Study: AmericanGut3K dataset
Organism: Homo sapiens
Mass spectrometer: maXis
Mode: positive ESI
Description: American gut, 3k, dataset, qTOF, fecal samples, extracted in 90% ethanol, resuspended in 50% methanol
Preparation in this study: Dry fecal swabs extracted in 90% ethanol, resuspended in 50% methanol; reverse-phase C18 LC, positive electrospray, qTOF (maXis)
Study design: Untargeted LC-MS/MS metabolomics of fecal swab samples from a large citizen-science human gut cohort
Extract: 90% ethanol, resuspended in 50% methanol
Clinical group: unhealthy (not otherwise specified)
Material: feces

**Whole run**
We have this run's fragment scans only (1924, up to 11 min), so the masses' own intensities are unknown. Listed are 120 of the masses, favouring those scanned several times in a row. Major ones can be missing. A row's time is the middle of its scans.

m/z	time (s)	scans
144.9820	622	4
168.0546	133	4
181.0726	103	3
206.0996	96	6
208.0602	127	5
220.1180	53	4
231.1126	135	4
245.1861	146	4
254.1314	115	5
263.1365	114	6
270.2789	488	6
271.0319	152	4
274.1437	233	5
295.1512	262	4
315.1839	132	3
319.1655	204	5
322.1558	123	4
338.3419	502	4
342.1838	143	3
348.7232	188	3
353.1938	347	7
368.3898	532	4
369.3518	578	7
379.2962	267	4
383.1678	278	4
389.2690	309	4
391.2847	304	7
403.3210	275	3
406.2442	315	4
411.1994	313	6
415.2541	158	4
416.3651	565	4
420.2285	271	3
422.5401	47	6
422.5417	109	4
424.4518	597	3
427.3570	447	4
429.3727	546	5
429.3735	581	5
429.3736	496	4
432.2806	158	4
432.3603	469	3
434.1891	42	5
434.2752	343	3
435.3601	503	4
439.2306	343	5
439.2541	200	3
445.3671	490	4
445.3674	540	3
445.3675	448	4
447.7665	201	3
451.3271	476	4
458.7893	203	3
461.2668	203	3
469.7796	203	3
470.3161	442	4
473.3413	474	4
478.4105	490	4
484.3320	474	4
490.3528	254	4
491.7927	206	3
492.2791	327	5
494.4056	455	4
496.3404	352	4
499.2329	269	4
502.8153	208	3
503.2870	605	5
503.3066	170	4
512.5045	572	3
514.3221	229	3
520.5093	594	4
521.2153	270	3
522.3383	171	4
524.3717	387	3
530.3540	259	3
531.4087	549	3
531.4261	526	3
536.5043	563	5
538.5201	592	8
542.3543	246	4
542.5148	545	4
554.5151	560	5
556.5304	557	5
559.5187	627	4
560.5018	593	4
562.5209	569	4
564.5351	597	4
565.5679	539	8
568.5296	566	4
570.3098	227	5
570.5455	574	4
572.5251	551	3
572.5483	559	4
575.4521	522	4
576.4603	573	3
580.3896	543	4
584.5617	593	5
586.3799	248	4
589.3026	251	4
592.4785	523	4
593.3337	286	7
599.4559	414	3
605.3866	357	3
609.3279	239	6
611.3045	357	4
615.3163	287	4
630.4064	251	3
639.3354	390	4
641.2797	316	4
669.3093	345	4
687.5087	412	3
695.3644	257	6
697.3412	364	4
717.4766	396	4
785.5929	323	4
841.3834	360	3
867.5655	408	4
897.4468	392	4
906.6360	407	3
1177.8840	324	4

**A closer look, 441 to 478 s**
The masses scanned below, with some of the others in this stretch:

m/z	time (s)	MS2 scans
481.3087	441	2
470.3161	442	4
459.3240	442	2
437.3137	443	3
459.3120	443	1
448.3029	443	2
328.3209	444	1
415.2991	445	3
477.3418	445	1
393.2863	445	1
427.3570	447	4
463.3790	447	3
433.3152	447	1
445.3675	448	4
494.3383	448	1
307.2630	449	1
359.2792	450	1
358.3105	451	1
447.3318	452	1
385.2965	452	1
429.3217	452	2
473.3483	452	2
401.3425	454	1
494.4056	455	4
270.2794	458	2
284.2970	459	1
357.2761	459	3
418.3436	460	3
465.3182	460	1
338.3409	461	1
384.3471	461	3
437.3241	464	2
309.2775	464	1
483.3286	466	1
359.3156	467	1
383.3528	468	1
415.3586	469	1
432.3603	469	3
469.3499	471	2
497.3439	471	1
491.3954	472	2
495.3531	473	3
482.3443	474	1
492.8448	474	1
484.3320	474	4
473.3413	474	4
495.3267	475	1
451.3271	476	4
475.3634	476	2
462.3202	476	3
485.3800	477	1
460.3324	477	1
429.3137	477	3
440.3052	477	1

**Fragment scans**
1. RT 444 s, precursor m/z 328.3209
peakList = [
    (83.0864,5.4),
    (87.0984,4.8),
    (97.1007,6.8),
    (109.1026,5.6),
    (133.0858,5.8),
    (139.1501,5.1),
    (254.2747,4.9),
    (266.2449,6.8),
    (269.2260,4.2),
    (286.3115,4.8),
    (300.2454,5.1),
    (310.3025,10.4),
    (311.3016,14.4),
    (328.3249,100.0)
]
Mass differences fit C2H2O to 286.3115. Small ions: 97.1007 C7H13+. Formula: undetermined. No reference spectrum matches.

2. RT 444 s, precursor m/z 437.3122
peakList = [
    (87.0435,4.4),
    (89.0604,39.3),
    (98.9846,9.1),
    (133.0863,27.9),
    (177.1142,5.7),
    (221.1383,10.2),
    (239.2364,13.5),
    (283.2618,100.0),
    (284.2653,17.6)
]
Small ions: 133.0863 C6H13O3+, 89.0604 C4H9O2+. Formula: undetermined. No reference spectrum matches.

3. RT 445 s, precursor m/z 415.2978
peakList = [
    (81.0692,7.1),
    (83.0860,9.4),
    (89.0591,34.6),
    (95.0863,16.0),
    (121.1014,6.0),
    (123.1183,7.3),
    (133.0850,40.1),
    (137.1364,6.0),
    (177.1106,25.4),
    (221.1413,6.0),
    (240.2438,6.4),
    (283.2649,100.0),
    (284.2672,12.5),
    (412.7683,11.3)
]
Small ions: 121.1014 C9H13+, 89.0591 C4H9O2+, 83.0860 C6H11+. Formula: undetermined. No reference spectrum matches.

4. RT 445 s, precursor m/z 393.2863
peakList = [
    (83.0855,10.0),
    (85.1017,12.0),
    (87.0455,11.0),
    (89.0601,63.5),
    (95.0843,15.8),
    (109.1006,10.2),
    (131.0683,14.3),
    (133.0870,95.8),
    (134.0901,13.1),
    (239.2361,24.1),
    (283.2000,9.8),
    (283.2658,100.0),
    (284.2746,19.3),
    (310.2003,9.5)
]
Small ions: 109.1006 C8H13+, 89.0601 C4H9O2+, 85.1017 C6H13+, 83.0855 C6H11+. Formula: undetermined. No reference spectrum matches.

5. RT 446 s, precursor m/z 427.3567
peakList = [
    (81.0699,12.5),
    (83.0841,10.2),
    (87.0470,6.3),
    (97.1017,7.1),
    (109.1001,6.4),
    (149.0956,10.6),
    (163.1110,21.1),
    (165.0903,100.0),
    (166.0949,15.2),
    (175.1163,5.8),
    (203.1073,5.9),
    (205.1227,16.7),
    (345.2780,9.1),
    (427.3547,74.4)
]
Small ions: 97.1017 C7H13+, 81.0699 C6H9+. Formula: undetermined. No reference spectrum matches.

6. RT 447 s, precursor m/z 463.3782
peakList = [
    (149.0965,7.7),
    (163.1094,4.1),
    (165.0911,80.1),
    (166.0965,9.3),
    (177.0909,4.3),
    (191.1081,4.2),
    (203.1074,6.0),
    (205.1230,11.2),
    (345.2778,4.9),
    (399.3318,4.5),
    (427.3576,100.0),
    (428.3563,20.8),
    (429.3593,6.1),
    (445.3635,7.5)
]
[M+H]+ of C29H50O4; a weak lead is Cc1c(C)c2c(c(C)c1O)CCC(C)(CCCC(C)CCCC(C)(O)CCCC(C)(C)O)O2 or something close to it. (p = 0.51).
Peak assignments: m/z 149.0965 C10H13O+; m/z 165.0911 C10H13O2+; m/z 177.0909 C11H13O2+; m/z 203.1074 C13H15O2+; m/z 205.1230 C13H17O2+; m/z 345.2778 C23H37O2+; m/z 427.3576 C29H47O2+ (loss of 2 H2O)
Ranked candidates for C29H50O4 [M+H]+: Cc1c(C)c2c(c(C)c1O)CCC(C)(CCCC(C)CCCC(C)(O)CCCC(C)(C)O)O2 (0.37); CC1=C(C)C(=O)C(CCC(C)(O)CCCC(C)CCCC(C)CCCC(C)(C)O)=C(C)C1=O (0.10); Cc1c(C)c2c(c(C)c1O)CCC(C)(CCCC(C)CC(O)CC(C)CCCC(C)(C)O)O2 (0.09); Cc1c(C)c2c(c(C)c1O)CC(O)C(C)(CCCC(C)CCCC(C)CCCC(C)CO)O2 (in silico) (0.04); none of these (0.40)

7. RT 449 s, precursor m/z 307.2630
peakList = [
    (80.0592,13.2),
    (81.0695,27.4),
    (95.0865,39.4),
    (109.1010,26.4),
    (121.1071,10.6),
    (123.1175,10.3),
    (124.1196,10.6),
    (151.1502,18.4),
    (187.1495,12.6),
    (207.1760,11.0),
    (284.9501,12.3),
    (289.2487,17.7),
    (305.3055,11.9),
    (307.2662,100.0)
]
Small ions: 123.1175 C9H15+, 109.1010 C8H13+, 81.0695 C6H9+. Formula: undetermined. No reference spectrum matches.

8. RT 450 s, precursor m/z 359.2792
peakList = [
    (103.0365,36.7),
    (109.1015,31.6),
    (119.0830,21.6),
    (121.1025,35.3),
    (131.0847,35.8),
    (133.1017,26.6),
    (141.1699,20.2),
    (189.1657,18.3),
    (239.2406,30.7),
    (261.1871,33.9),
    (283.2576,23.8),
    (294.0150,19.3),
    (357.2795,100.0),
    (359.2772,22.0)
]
Ion formula probably C20H39O5+. A better scan would help confirm this.

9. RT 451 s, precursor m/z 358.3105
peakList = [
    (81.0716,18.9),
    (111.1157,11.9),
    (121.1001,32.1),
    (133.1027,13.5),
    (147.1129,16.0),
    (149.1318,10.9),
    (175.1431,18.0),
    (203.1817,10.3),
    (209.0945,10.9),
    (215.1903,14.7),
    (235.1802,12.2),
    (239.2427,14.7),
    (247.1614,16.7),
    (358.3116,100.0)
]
Small ions: 147.1129 C6H15N2O2+. Formula: undetermined. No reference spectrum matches.

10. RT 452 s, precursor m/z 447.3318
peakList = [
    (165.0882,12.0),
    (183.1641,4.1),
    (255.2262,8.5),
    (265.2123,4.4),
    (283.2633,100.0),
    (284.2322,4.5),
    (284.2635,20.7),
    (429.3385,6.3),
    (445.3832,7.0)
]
Ion formula probably C24H47O7+. (p = 0.55).
Peak assignments: m/z 283.2633 C18H35O2+
Ranked candidates for C24H46O7 [M+H]+: CCCCCCCCCCCCCCCC(=O)OCCOCC(O)C1OCC(O)C1O (0.08); 2-[2-[2-(2-hexadecanoyloxyethoxy)ethoxy]ethoxy]acetic acid, CCCCCCCCCCCCCCCC(=O)OCCOCCOCCOCC(=O)O (0.06); CCCCCCCCC=CCCCCCCCC(=O)OOCC(O)COCC(O)CO (0.04); CCCCCCC(O)CCCCCCCCCCC(=O)OC(CO)C1OCC(O)C1O (0.03); none of these (0.79)

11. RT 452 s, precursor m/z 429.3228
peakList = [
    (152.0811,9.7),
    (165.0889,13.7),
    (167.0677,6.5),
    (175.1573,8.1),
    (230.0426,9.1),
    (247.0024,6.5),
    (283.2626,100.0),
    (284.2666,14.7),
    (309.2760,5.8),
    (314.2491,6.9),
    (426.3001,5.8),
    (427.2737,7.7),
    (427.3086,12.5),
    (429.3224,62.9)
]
Ion formula probably C24H45O6+. A better scan would help confirm this. (p = 0.78).
Peak assignments: m/z 283.2626 C18H35O2+; m/z 429.3224 C24H45O6+ precursor

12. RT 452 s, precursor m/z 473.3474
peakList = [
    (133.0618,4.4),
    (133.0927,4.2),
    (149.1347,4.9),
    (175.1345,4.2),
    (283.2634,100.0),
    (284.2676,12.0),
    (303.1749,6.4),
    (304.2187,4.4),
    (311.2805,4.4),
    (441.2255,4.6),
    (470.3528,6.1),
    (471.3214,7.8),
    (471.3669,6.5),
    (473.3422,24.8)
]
Ion formula probably C26H49O7+. (p = 0.53).
Peak assignments: m/z 283.2634 C18H35O2+; m/z 473.3422 C26H49O7+ precursor
Ranked candidates for C26H48O7 [M+H]+: bkos#36, CC1OC(OCCCCCCCCCCCCCCCCCC(=O)CC(=O)O)C(O)CC1O (0.14); bkas#36, CC(CCCCCCCCCCCCCCCC(=O)CC(=O)O)OC1OC(C)C(O)CC1O (0.04); none of these (0.82)

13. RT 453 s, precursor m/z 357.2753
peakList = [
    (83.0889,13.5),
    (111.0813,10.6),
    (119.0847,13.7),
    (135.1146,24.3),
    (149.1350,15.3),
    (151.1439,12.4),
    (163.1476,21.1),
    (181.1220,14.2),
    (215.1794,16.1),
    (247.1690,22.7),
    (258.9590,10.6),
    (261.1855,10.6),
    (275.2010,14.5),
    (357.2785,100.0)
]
Small ions: 163.1476 C12H19+. Formula: undetermined. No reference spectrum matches.

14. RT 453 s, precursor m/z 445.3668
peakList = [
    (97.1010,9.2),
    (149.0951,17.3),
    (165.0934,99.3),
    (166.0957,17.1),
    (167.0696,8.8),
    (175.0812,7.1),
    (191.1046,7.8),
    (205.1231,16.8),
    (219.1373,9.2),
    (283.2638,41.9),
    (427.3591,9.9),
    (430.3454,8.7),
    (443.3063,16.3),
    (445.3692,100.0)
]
Comes out with scan 6, and the two masses fit one molecule, C29H50O4, as [M+H]+ there and [M+H-H2O]+ here. The ion is then C29H49O3+.

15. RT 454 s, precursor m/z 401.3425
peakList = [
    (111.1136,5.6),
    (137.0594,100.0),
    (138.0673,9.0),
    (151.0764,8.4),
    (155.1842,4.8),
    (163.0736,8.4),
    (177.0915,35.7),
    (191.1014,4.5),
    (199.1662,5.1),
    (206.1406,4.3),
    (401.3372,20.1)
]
Likely formula C27H44O2 ([M+H]+, ion C27H45O2+). A better scan would help confirm this. (p = 0.76).
Peak assignments: m/z 137.0594 C8H9O2+; m/z 151.0764 C9H11O2+; m/z 177.0915 C11H13O2+; m/z 401.3372 C27H45O2+ precursor
Ranked candidates for C27H44O2 [M+H]+: 2,8-dimethyl-2-(4,8,12-trimethyltridecyl)chromen-6-ol, Cc1cc(O)cc2c1OC(C)(CCCC(C)CCCC(C)CCCC(C)C)C=C2 (0.11); CC(=CCCC(C)CCCC1(C)CCc2cc(O)cc(C)c2O1)CCCC(C)C (0.10); CC(=CCCC1(C)CCc2cc(O)cc(C)c2O1)CCCC(C)CCCC(C)C (0.07); CC(C)=CCCC(C)CCCC(C)CCCC1(C)CCc2cc(O)cc(C)c2O1 (0.04); none of these (0.68)

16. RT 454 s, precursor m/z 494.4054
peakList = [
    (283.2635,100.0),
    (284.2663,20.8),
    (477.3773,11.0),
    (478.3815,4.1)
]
Composition C26H56NO7+; not identified further. Some main peaks are unassigned, so the spectrum may be mixed.

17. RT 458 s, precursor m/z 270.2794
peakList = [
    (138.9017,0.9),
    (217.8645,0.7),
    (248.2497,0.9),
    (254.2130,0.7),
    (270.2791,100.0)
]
Ion formula probably C17H36NO+.

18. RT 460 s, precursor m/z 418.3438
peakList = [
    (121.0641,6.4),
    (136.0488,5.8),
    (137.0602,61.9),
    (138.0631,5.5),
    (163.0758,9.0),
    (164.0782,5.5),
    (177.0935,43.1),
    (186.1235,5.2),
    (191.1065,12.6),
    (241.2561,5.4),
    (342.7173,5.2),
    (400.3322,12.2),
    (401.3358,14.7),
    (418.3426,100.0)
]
Ion formula probably C25H44N3O2+. A better scan would help confirm this. (p = 0.75).
Peak assignments: m/z 121.0641 C8H9O+; m/z 137.0602 C8H9O2+; m/z 163.0758 C10H11O2+; m/z 186.1235 C8H16N3O2+; m/z 191.1065 C12H15O2+; m/z 400.3322 C25H42N3O+ (loss of H2O); m/z 418.3426 C25H44N3O2+ precursor

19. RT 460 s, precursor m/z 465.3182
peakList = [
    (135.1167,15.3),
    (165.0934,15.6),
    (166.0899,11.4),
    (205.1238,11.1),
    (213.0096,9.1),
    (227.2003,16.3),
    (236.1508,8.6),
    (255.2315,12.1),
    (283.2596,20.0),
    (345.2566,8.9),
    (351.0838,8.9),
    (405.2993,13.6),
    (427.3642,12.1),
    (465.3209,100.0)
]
Ion formula probably C25H46NaO6+. A better scan would help confirm this.

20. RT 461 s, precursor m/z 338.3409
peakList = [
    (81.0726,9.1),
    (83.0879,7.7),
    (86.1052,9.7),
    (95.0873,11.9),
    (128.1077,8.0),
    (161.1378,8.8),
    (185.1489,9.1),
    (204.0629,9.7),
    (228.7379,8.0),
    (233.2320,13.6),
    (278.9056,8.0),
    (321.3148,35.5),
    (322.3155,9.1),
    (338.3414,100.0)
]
Composition C22H44NO+; not identified further. A better scan would help confirm this.

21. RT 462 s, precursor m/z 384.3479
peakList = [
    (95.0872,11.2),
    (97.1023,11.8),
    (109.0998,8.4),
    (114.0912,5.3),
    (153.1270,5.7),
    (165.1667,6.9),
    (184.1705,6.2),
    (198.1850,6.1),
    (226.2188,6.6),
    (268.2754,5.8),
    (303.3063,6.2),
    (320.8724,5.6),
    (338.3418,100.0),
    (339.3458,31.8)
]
Likely formula C23H45NO3 ([M+H]+, ion C23H46NO3+). (p = 0.75).
Peak assignments: m/z 114.0912 C6H12NO+; m/z 153.1270 C10H17O+; m/z 184.1705 C11H22NO+; m/z 198.1850 C12H24NO+; m/z 338.3418 C22H44NO+ (loss of CH2O2)

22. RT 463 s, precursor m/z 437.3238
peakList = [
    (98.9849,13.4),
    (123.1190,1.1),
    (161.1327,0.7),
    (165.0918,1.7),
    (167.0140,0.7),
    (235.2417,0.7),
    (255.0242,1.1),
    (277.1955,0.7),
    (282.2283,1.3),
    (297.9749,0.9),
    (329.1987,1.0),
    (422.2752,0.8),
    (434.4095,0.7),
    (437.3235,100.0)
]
Ion formula probably C24H46NaO5+. This ion alone may not settle the call. (p = 0.69).
Peak assignments: m/z 161.1327 C12H17+; m/z 165.0918 C10H13O2+; m/z 235.2417 C17H31+; m/z 437.3235 C24H46NaO5+ precursor

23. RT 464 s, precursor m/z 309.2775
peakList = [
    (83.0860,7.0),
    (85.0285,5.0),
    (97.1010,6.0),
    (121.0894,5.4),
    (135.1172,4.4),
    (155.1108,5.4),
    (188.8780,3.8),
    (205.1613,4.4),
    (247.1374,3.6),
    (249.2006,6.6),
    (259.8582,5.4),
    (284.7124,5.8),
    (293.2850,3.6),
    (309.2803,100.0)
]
Ion formula probably C20H37O2+. A better scan would help confirm this.

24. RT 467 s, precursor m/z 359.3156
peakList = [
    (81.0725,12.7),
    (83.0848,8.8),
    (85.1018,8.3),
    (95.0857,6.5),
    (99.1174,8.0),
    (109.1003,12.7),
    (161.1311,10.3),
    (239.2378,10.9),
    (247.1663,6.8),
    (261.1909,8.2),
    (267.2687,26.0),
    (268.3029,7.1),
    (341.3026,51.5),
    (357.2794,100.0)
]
Likely formula C21H42O4 ([M+H]+, ion C21H43O4+).

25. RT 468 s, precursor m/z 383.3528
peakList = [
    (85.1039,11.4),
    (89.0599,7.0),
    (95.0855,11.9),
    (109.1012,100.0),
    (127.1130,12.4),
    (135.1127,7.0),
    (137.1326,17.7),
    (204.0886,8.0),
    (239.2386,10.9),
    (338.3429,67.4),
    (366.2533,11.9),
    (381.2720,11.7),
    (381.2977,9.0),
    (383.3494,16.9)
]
Likely formula C24H46O3 ([M+H]+, ion C24H47O3+). (p = 0.73).
Peak assignments: m/z 95.0855 C7H11+; m/z 109.1012 C8H13+; m/z 137.1326 C10H17+; m/z 383.3494 C24H47O3+ precursor

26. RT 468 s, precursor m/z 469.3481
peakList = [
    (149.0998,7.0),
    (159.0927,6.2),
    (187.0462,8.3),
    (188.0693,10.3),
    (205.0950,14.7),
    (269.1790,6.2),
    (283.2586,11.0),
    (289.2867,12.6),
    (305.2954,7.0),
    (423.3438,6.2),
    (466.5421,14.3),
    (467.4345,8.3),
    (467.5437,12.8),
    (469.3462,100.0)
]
Mass differences fit CH2O2 to 423.3438. Formula: undetermined. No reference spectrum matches.

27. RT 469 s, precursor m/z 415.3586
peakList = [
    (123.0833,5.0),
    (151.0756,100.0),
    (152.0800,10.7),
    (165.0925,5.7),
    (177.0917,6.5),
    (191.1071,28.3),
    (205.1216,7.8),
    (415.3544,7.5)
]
Ion formula probably C28H47O2+. (p = 0.87).
Peak assignments: m/z 151.0756 C9H11O2+; m/z 177.0917 C11H13O2+; m/z 191.1071 C12H15O2+; m/z 205.1216 C13H17O2+; m/z 415.3544 C28H47O2+ precursor
Ranked candidates for C28H46O2 [M+H]+: CC(C)=CCCC(C)CCCC(C)CCCC1(C)CCc2cc(O)c(C)c(C)c2O1 (0.28); CC(C)=CCCC(C)CCCC(C)CCCC1(C)CCc2c(C)c(O)cc(C)c2O1 (0.13); none of these (0.59)

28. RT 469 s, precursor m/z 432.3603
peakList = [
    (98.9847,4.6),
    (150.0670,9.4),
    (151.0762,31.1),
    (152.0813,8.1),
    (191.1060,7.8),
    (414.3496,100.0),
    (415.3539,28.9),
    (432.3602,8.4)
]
Ion formula probably C26H46N3O2+. A better scan would help confirm this. (p = 0.71).
Peak assignments: m/z 150.0670 C7H8N3O+; m/z 151.0762 C9H11O2+; m/z 191.1060 C12H15O2+; m/z 414.3496 C26H44N3O+ (loss of H2O); m/z 432.3602 C26H46N3O2+ precursor

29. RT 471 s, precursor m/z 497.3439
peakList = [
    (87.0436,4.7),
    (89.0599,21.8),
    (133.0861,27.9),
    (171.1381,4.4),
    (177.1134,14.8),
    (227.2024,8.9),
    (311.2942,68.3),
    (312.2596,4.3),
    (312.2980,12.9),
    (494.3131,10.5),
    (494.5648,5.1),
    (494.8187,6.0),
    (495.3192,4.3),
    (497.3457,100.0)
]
Ion formula probably C26H50NaO7+. (p = 0.57).
Peak assignments: m/z 87.0436 C4H7O2+; m/z 171.1381 C10H19O2+; m/z 311.2942 C20H39O2+; m/z 497.3457 C26H50NaO7+ precursor

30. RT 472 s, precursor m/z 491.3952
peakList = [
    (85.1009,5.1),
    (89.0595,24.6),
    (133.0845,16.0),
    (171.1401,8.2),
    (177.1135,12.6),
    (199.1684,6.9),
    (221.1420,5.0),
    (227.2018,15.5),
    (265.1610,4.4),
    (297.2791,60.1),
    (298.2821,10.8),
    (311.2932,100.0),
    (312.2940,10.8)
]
Ion formula probably C27H55O7+.

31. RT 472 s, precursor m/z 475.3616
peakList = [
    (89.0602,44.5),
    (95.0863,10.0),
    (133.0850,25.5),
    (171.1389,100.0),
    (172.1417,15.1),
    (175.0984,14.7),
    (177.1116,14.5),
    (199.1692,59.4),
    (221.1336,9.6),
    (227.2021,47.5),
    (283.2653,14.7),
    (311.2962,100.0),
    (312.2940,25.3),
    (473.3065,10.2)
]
Ion formula probably C26H51O7+. A better scan would help confirm this. (p = 0.75).
Peak assignments: m/z 95.0863 C7H11+; m/z 171.1389 C10H19O2+; m/z 199.1692 C12H23O2+

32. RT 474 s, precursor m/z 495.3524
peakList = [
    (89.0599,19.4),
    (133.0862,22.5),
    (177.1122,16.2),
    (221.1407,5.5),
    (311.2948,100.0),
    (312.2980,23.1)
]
Small ions: 133.0862 C6H13O3+, 89.0599 C4H9O2+. Tentative formulas, best first: C25H51O9+, score 0.40. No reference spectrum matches.

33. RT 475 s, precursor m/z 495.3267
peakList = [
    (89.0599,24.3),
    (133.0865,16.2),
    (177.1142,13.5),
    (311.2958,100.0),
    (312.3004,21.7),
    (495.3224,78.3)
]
Small ions: 133.0865 C6H13O3+, 89.0599 C4H9O2+. Formula: undetermined. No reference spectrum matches.

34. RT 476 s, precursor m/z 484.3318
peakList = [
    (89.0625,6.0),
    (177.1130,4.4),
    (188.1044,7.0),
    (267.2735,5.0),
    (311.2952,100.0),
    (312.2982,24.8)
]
Tentative formulas, best first: C23H52NO5P2+, score 0.11. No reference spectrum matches.

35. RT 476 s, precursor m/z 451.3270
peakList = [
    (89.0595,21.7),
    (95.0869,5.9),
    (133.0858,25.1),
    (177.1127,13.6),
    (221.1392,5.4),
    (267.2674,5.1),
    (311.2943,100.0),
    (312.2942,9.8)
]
Tentative formulas, best first: C23H47O8+, score 0.70. The first would be C23H46O8 as [M+H]+. Assuming C23H47O8+: fragments: 311.2943 C20H39O2+, 267.2674 C18H35O+, 221.1392 C10H21O5+, 177.1127 C8H17O4+, 133.0858 C6H13O3+, 89.0595 C4H9O2+. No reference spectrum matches.

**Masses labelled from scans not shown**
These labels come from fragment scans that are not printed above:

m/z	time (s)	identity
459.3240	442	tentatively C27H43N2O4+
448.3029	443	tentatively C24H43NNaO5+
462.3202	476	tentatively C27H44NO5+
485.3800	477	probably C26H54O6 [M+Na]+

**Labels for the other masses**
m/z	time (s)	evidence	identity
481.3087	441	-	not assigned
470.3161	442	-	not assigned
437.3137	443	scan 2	not assigned
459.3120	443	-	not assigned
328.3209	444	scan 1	not assigned
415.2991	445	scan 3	not assigned
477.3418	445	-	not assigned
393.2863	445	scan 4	not assigned
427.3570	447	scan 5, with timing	probably [M+H-2H2O]+ of the molecule that gives 463.3790 (C29H50O4)
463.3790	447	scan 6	tentatively Cc1c(C)c2c(c(C)c1O)CCC(C)(CCCC(C)CCCC(C)(O)CCCC(C)(C)O)O2 or an isomer, C29H50O4 [M+H]+
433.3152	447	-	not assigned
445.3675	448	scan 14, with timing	probably [M+H-H2O]+ of the molecule that gives 463.3790 (C29H50O4)
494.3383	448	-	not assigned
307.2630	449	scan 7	not assigned
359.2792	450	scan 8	tentatively C20H39O5+
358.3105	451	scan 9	not assigned
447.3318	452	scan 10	tentatively C24H47O7+
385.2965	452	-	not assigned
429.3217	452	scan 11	tentatively C24H45O6+
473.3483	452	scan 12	tentatively C26H49O7+
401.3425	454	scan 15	probably C27H44O2 [M+H]+
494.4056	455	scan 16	probably C26H56NO7+ (the spectrum may be mixed)
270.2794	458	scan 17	tentatively C17H36NO+
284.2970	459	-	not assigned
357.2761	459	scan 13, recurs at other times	not assigned (perhaps background, or a peak's tail)
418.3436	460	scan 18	tentatively C25H44N3O2+
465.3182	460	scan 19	tentatively C25H46NaO6+
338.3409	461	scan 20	probably C22H44NO+
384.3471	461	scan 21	probably C23H45NO3 [M+H]+
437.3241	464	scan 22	tentatively C24H46NaO5+
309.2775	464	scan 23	tentatively C20H37O2+
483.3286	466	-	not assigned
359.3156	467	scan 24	probably C21H42O4 [M+H]+
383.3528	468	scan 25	probably C24H46O3 [M+H]+
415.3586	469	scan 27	tentatively C28H47O2+
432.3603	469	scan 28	tentatively C26H46N3O2+
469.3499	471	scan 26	not assigned
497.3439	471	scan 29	tentatively C26H50NaO7+
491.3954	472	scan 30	tentatively C27H55O7+
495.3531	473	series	probably a PEG-type polymer or detergent, one of a series 44.026 Da apart in neutral mass
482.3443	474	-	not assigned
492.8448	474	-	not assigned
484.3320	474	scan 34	not assigned
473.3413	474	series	probably a PEG-type polymer or detergent, one of a series 44.026 Da apart in neutral mass
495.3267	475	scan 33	not assigned
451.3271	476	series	probably a PEG-type polymer or detergent, one of a series 44.026 Da apart in neutral mass
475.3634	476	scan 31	tentatively C26H51O7+
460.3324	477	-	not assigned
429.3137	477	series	probably a PEG-type polymer or detergent, one of a series 44.026 Da apart in neutral mass
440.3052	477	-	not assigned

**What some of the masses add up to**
- At 447 s, 3 masses probably come from one molecule, tentatively Cc1c(C)c2c(c(C)c1O)CCC(C)(CCCC(C)CCCC(C)(O)CCCC(C)(C)O)O2 or an isomer (C29H50O4): 463.3790 [M+H]+, 445.3675 [M+H-H2O]+ and 427.3570 [M+H-2H2O]+.